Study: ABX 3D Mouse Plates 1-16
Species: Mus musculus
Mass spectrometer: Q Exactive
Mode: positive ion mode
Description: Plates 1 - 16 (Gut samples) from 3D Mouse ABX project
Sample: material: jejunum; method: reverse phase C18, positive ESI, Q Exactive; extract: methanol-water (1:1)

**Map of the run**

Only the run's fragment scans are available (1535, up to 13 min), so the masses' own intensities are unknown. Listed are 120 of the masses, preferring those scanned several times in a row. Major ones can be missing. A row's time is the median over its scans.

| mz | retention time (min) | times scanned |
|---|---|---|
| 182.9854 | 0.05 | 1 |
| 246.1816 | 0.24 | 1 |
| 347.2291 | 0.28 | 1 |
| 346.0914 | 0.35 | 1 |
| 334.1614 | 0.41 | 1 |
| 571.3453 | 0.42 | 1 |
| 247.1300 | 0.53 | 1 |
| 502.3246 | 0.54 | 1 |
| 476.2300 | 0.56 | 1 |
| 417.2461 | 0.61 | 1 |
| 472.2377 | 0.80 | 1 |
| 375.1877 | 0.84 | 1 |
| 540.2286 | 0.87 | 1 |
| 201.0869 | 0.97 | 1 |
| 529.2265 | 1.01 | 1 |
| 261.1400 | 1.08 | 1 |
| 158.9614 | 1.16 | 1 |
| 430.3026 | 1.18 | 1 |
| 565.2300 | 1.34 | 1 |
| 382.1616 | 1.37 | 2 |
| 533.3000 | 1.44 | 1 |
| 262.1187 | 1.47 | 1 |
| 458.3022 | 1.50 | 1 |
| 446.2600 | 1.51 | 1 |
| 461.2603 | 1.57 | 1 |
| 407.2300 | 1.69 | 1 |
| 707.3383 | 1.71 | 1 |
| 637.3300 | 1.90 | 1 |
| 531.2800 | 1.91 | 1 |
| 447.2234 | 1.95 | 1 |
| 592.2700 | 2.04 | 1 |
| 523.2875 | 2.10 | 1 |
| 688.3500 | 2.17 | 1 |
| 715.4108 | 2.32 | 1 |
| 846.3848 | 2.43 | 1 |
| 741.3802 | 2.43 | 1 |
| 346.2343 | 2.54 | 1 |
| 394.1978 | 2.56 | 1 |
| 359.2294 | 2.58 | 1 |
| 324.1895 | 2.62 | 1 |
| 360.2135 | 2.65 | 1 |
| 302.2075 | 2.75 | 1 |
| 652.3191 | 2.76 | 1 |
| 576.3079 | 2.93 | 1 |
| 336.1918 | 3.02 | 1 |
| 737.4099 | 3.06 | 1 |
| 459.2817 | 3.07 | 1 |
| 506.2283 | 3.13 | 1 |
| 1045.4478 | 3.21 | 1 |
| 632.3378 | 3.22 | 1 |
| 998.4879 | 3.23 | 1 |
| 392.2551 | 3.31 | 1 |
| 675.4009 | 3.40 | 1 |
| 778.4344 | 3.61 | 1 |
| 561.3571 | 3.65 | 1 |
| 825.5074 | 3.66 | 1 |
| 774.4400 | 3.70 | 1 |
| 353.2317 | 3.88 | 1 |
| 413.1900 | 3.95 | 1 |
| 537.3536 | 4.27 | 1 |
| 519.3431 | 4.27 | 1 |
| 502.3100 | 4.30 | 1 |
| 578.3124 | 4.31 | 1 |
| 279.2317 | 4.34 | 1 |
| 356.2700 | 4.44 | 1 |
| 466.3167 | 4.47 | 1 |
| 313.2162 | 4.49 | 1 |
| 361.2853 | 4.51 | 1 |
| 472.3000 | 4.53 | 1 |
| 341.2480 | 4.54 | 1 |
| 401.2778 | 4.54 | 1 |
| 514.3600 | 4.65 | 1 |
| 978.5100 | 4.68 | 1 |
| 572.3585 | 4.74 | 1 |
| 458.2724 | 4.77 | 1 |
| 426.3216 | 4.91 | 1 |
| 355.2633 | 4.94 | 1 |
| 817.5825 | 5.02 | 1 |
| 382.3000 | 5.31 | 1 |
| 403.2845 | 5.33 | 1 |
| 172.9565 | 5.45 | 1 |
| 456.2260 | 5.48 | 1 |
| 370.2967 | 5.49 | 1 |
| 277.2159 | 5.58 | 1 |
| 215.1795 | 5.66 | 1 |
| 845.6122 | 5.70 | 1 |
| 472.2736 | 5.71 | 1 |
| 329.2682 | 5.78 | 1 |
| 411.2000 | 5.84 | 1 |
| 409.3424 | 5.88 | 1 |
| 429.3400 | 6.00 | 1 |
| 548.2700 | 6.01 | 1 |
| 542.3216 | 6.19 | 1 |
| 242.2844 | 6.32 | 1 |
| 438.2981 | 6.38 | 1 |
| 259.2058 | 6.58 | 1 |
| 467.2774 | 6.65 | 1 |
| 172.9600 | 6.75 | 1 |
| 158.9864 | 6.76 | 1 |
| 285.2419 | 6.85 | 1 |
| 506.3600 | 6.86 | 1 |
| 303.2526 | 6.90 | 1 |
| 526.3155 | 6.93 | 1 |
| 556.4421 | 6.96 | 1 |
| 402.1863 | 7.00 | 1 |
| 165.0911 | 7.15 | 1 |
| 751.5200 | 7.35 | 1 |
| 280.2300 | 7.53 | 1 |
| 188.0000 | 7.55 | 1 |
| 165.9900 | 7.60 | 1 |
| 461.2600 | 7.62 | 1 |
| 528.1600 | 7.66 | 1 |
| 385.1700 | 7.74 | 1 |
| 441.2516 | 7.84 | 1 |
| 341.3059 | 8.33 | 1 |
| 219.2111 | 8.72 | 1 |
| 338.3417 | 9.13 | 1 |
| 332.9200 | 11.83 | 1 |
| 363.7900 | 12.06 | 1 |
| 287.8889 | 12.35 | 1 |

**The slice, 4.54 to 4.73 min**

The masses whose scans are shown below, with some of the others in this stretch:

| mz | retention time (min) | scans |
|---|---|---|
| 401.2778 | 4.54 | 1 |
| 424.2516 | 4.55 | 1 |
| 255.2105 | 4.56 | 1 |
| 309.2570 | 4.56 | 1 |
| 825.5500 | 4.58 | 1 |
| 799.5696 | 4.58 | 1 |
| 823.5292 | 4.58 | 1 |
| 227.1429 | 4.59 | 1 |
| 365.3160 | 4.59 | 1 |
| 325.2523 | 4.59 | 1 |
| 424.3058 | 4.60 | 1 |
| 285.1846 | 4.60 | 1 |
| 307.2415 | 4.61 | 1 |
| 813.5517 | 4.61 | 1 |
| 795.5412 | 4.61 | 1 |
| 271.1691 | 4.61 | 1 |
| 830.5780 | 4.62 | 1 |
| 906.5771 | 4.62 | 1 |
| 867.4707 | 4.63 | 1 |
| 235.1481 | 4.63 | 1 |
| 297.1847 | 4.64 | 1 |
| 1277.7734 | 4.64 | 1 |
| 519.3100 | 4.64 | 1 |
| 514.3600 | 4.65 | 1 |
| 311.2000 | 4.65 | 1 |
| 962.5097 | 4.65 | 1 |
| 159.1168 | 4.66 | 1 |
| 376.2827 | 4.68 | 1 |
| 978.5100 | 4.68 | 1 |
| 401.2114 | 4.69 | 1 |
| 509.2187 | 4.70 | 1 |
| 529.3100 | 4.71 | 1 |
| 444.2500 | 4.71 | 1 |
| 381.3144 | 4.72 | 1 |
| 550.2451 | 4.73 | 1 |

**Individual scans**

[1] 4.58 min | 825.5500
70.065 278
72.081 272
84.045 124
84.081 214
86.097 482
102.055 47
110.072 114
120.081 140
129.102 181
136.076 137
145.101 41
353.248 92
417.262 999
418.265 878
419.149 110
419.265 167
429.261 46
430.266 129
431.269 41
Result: Fragments with one fitting formula: 136.076 C8H10NO+, 129.102 C6H13N2O+, 120.081 C8H10N+, 110.072 C5H8N3+, 86.097 C5H12N+, 84.081 C5H10N+, 84.045 C4H6NO+, 72.081 C4H10N+, 70.065 C4H8N+.

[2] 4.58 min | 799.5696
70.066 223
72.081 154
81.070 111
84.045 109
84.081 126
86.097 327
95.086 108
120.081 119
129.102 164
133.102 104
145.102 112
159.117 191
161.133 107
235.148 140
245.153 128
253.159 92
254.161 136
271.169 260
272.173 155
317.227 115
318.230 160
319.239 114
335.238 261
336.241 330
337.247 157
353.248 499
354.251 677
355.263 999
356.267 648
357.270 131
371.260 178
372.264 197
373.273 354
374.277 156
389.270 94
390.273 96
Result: Fragments with one fitting formula: 161.133 C12H17+, 159.117 C12H15+, 145.102 C11H13+, 133.102 C10H13+, 120.081 C8H10N+, 95.086 C7H11+, 86.097 C5H12N+, 84.081 C5H10N+, 84.045 C4H6NO+, 81.070 C6H9+, 72.081 C4H10N+, 70.066 C4H8N+.

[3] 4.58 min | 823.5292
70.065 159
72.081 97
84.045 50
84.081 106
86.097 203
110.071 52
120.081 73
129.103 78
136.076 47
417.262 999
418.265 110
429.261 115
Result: Ion formula probably C38H72N8NaO10+. Another ion of the same compound would help confirm this.
Peak formulas, by exact mass: m/z 70.065 C4H8N+; m/z 72.081 C4H10N+; m/z 84.045 C4H6NO+; m/z 84.081 C5H10N+; m/z 86.097 C5H12N+; m/z 110.071 C5H8N3+; m/z 120.081 C8H10N+; m/z 129.103 C6H13N2O+; m/z 136.076 C8H10NO+

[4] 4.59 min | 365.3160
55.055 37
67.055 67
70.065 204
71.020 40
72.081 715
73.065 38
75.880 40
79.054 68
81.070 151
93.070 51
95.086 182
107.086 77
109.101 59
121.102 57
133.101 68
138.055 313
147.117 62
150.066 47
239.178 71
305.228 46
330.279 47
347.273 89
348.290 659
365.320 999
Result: Mass differences fit NH3 to 348.290. Fragments with one fitting formula: 147.117 C11H15+, 138.055 C7H8NO2+, 133.101 C10H13+, 121.102 C9H13+, 109.101 C8H13+, 107.086 C8H11+, 95.086 C7H11+, 93.070 C7H9+, 81.070 C6H9+, 79.054 C6H7+, 73.065 C4H9O+, 72.081 C4H10N+, 70.065 C4H8N+, 67.055 C5H7+, 55.055 C4H7+.

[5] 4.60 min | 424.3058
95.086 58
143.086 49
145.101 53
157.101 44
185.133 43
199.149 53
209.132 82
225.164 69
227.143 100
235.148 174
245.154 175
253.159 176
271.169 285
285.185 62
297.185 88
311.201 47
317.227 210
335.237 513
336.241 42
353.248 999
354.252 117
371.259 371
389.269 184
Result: [M+NH4]+ of C24H38O5; best candidate, uncertain: 7-Ketodeoxycholic acid, CC(CCC(=O)O)C1CCC2C3C(=O)CC4CC(O)CCC4(C)C3CC(O)C12C. Class: Steroids and steroid derivatives.
Chance of each structure for C24H38O5 [M+NH4]+: 7-Ketodeoxycholic acid, CC(CCC(=O)O)C1CCC2C3C(=O)CC4CC(O)CCC4(C)C3CC(O)C12C, p=0.67; none of these, p=0.33
Peak formulas, by exact mass: m/z 95.086 C7H11+; m/z 143.086 C11H11+; m/z 145.101 C11H13+; m/z 157.101 C12H13+; m/z 185.133 C14H17+; m/z 199.149 C15H19+; m/z 209.132 C16H17+; m/z 225.164 C17H21+; m/z 227.143 C16H19O+; m/z 311.201 C21H27O2+; m/z 335.237 C24H31O+; m/z 353.248 C24H33O2+; m/z 371.259 C24H35O3+ loss of 2 H2O + NH3; m/z 389.269 C24H37O4+ loss of H2O + NH3

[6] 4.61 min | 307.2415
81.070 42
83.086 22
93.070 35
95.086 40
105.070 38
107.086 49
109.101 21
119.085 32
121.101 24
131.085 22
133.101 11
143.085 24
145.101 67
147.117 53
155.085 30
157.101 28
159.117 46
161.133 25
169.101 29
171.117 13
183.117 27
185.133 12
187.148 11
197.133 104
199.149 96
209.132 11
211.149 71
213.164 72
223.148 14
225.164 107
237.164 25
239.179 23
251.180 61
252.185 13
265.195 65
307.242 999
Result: Ion formula probably C23H31+. Another ion of the same compound would help confirm this.
Peak formulas, by exact mass: m/z 81.070 C6H9+; m/z 83.086 C6H11+; m/z 93.070 C7H9+; m/z 95.086 C7H11+; m/z 105.070 C8H9+; m/z 107.086 C8H11+; m/z 109.101 C8H13+ loss of C15H18; m/z 119.085 C9H11+ loss of C14H20; m/z 121.101 C9H13+ loss of C14H18; m/z 131.085 C10H11+ loss of C13H20; m/z 133.101 C10H13+ loss of C13H18; m/z 143.085 C11H11+ loss of C12H20; m/z 145.101 C11H13+ loss of C12H18; m/z 147.117 C11H15+ loss of C12H16; m/z 155.085 C12H11+ loss of C11H20; m/z 157.101 C12H13+ loss of C11H18; m/z 159.117 C12H15+ loss of C11H16; m/z 161.133 C12H17+ loss of C11H14; m/z 169.101 C13H13+ loss of C10H18; m/z 171.117 C13H15+ loss of C10H16; m/z 183.117 C14H15+ loss of C9H16; m/z 185.133 C14H17+ loss of C9H14; m/z 187.148 C14H19+ loss of C9H12; m/z 197.133 C15H17+ loss of C8H14; m/z 199.149 C15H19+ loss of C8H12; m/z 209.132 C16H17+ loss of C7H14; m/z 211.149 C16H19+ loss of C7H12; m/z 213.164 C16H21+ loss of C7H10; m/z 223.148 C17H19+ loss of C6H12; m/z 225.164 C17H21+ loss of C6H10; m/z 237.164 C18H21+ loss of C5H10; m/z 239.179 C18H23+ loss of C5H8; m/z 251.180 C19H23+ loss of C4H8; m/z 265.195 C20H25+ loss of C3H6; m/z 307.242 precursor

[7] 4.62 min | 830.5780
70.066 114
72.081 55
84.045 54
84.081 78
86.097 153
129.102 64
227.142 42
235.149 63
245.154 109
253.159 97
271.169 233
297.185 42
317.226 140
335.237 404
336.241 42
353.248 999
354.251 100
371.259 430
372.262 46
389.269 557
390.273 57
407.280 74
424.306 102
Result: Comes out with scan 5, and together they fit one molecule, C24H38O5, as [M+NH4]+ there and [2M+NH4]+ here. Going by this scan only: [2M+NH4]+ of C24H38O5; probably 3-Dehydrocholic acid, CC(CCC(=O)O)C1CCC2C3C(O)CC4CC(=O)CCC4(C)C3CC(O)C12C or a near isomer. Class: Steroids and steroid derivatives. Another ion of the same compound would help confirm this.
Peak formulas, by exact mass: m/z 70.066 C4H8N+; m/z 72.081 C4H10N+; m/z 84.045 C4H6NO+; m/z 84.081 C5H10N+; m/z 86.097 C5H12N+; m/z 227.142 C16H19O+; m/z 235.149 C18H19+; m/z 245.154 C16H21O2+; m/z 253.159 C18H21O+; m/z 271.169 C18H23O2+; m/z 297.185 C20H25O2+; m/z 317.226 C24H29+; m/z 335.237 C24H31O+; m/z 353.248 C24H33O2+; m/z 371.259 C24H35O3+; m/z 389.269 C24H37O4+; m/z 407.280 C24H39O5+; m/z 424.306 C24H42NO5+

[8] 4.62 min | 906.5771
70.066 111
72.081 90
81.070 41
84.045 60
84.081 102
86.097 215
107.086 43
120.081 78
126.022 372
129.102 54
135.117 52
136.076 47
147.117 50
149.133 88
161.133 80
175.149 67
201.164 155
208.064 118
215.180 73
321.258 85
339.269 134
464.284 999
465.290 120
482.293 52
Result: Fragments with one fitting formula: 161.133 C12H17+, 149.133 C11H17+, 147.117 C11H15+, 135.117 C10H15+, 129.102 C6H13N2O+, 120.081 C8H10N+, 86.097 C5H12N+, 84.081 C5H10N+, 84.045 C4H6NO+, 72.081 C4H10N+, 70.066 C4H8N+.

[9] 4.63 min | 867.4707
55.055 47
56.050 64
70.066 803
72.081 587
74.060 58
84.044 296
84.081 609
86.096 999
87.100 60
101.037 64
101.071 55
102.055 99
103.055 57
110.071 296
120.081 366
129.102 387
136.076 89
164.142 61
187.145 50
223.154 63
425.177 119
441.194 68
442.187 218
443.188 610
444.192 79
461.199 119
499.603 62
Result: Fragments with one fitting formula: 136.076 C8H10NO+, 120.081 C8H10N+, 110.071 C5H8N3+, 103.055 C8H7+, 102.055 C4H8NO2+, 101.071 C4H9N2O+, 86.096 C5H12N+, 84.081 C5H10N+, 84.044 C4H6NO+, 74.060 C3H8NO+, 72.081 C4H10N+, 70.066 C4H8N+, 56.050 C3H6N+.

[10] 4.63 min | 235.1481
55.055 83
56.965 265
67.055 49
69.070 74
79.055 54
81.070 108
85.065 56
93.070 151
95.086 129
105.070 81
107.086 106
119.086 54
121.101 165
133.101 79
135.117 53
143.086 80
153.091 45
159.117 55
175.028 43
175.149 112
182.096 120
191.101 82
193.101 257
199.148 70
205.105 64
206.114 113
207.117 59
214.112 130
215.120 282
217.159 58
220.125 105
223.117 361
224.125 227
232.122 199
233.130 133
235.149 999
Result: Ion formula probably C18H19+. Another ion of the same compound would help confirm this.

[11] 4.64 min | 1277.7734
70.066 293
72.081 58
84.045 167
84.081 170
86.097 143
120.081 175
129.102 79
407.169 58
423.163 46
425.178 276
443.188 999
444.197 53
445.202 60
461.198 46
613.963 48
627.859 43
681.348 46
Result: Fragments with one fitting formula: 129.102 C6H13N2O+, 120.081 C8H10N+, 86.097 C5H12N+, 84.081 C5H10N+, 84.045 C4H6NO+, 72.081 C4H10N+, 70.066 C4H8N+.

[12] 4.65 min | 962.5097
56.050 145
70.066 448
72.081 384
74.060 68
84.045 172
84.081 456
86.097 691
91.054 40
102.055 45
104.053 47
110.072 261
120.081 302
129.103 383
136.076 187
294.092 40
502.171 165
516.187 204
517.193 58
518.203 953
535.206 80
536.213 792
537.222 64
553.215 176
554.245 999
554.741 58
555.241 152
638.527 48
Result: Fragments with one fitting formula: 136.076 C8H10NO+, 129.103 C6H13N2O+, 120.081 C8H10N+, 86.097 C5H12N+, 84.081 C5H10N+, 84.045 C4H6NO+, 74.060 C3H8NO+, 72.081 C4H10N+, 70.066 C4H8N+, 56.050 C3H6N+.

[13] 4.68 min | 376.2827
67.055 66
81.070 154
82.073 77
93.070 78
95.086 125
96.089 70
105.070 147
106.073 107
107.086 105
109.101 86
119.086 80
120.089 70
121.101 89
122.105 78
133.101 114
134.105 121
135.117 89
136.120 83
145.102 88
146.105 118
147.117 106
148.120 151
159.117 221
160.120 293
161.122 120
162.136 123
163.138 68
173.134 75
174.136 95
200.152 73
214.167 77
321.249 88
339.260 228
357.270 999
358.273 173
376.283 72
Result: Ion formula probably C23H38NO3+. Much of the strong signal is not assigned to this ion.

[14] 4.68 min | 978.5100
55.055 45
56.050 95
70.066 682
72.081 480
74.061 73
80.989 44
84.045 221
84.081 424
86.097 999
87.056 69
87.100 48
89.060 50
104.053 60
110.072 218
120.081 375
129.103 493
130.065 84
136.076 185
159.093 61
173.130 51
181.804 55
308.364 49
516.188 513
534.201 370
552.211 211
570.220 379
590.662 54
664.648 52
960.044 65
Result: Fragments with one fitting formula: 136.076 C8H10NO+, 130.065 C9H8N+, 129.103 C6H13N2O+, 120.081 C8H10N+, 110.072 C5H8N3+, 89.060 C4H9O2+, 87.056 C3H7N2O+, 86.097 C5H12N+, 84.081 C5H10N+, 84.045 C4H6NO+, 74.061 C3H8NO+, 72.081 C4H10N+, 70.066 C4H8N+, 56.050 C3H6N+.

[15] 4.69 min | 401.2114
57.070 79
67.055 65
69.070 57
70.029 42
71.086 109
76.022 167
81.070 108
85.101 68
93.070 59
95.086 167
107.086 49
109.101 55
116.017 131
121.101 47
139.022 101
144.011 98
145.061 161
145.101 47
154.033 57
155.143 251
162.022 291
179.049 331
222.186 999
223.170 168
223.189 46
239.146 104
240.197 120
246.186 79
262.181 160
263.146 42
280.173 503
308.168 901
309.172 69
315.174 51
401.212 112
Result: C19H33N2O5S+; most likely C19H32N2O5S as [M+H]+. No structure assigned. Class: Carboxylic acids and derivatives.
Peak formulas, by exact mass: m/z 57.070 C4H9+; m/z 67.055 C5H7+; m/z 69.070 C5H9+; m/z 70.029 C3H4NO+; m/z 71.086 C5H11+; m/z 76.022 C2H6NS+; m/z 81.070 C6H9+; m/z 85.101 C6H13+; m/z 93.070 C7H9+; m/z 95.086 C7H11+; m/z 107.086 C8H11+; m/z 109.101 C8H13+; m/z 116.017 C4H6NOS+; m/z 121.101 C9H13+; m/z 139.022 C7H7OS+; m/z 144.011 C5H6NO2S+; m/z 145.061 C5H9N2O3+; m/z 145.101 C11H13+; m/z 154.033 C7H8NOS+; m/z 155.143 C10H19O+; m/z 162.022 C5H8NO3S+; m/z 222.186 C14H24NO+ loss of C5H9NO4S; m/z 223.170 C14H23O2+ loss of C5H10N2O3S; m/z 239.146 C14H23OS+ loss of C5H10N2O4; m/z 240.197 C14H26NO2+ loss of C5H7NO3S; m/z 246.186 C16H24NO+ loss of C3H9NO4S; m/z 262.181 C16H24NO2+ loss of C3H9NO3S; m/z 263.146 C16H23OS+ loss of C3H10N2O4; m/z 280.173 C16H26NOS+ loss of C3H7NO4; m/z 308.168 C17H26NO2S+ loss of C2H7NO3; m/z 315.174 C15H27N2O3S+ loss of C4H6O2; m/z 401.212 precursor

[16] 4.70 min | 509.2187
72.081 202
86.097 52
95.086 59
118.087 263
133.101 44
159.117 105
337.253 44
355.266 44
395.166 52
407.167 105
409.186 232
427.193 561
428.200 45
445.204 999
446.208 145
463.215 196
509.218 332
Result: Mass differences fit CH2O2 to 463.215, CH2O2 + H2O to 445.204. Fragments with one fitting formula: 159.117 C12H15+, 118.087 C5H12NO2+, 95.086 C7H11+, 86.097 C5H12N+, 72.081 C4H10N+.

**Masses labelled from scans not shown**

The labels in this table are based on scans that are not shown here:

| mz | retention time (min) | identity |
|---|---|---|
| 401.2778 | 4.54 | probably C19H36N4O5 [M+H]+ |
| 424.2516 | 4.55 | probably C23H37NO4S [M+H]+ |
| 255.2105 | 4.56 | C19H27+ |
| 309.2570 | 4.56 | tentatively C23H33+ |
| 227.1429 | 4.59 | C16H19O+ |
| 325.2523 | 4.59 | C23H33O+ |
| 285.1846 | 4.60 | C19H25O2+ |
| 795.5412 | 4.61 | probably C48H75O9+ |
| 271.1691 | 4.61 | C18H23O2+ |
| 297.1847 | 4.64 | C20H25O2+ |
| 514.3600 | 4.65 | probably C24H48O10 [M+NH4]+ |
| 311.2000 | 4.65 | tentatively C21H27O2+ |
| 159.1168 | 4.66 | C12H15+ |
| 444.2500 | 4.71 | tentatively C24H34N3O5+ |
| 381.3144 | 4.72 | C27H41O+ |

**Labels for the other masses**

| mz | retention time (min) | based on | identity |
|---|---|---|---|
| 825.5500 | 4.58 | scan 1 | unassigned |
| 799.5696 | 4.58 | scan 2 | unassigned |
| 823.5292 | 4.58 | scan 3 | tentatively C38H72N8NaO10+ |
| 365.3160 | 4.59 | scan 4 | unassigned |
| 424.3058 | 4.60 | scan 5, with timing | tentatively 7-Ketodeoxycholic acid, C24H38O5 [M+NH4]+, though it may just be [M+NH4]+ of the molecule that gives 830.5780 (likely 3-Dehydrocholic acid or an isomer) |
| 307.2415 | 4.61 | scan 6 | tentatively C23H31+ |
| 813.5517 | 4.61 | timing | probably [2M+H]+ of the molecule that gives 830.5780 (likely 3-Dehydrocholic acid or an isomer) |
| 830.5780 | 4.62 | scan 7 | likely 3-Dehydrocholic acid or an isomer, C24H38O5 [2M+NH4]+ |
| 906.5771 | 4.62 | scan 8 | unassigned |
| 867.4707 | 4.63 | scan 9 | unassigned |
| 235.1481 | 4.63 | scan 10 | tentatively C18H19+ |
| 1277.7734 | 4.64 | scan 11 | unassigned |
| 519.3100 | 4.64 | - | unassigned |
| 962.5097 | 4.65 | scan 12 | unassigned |
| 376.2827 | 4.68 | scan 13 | tentatively C23H38NO3+ (the spectrum may be mixed) |
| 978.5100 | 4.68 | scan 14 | unassigned |
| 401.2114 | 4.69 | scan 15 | probably C19H32N2O5S [M+H]+ |
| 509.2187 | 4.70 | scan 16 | unassigned |
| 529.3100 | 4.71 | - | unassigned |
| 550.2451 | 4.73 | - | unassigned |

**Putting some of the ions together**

- At 4.62 min, 2 masses probably come from one molecule, likely 3-Dehydrocholic acid or an isomer (C24H38O5): 830.5780 [2M+NH4]+ and 813.5517 [2M+H]+.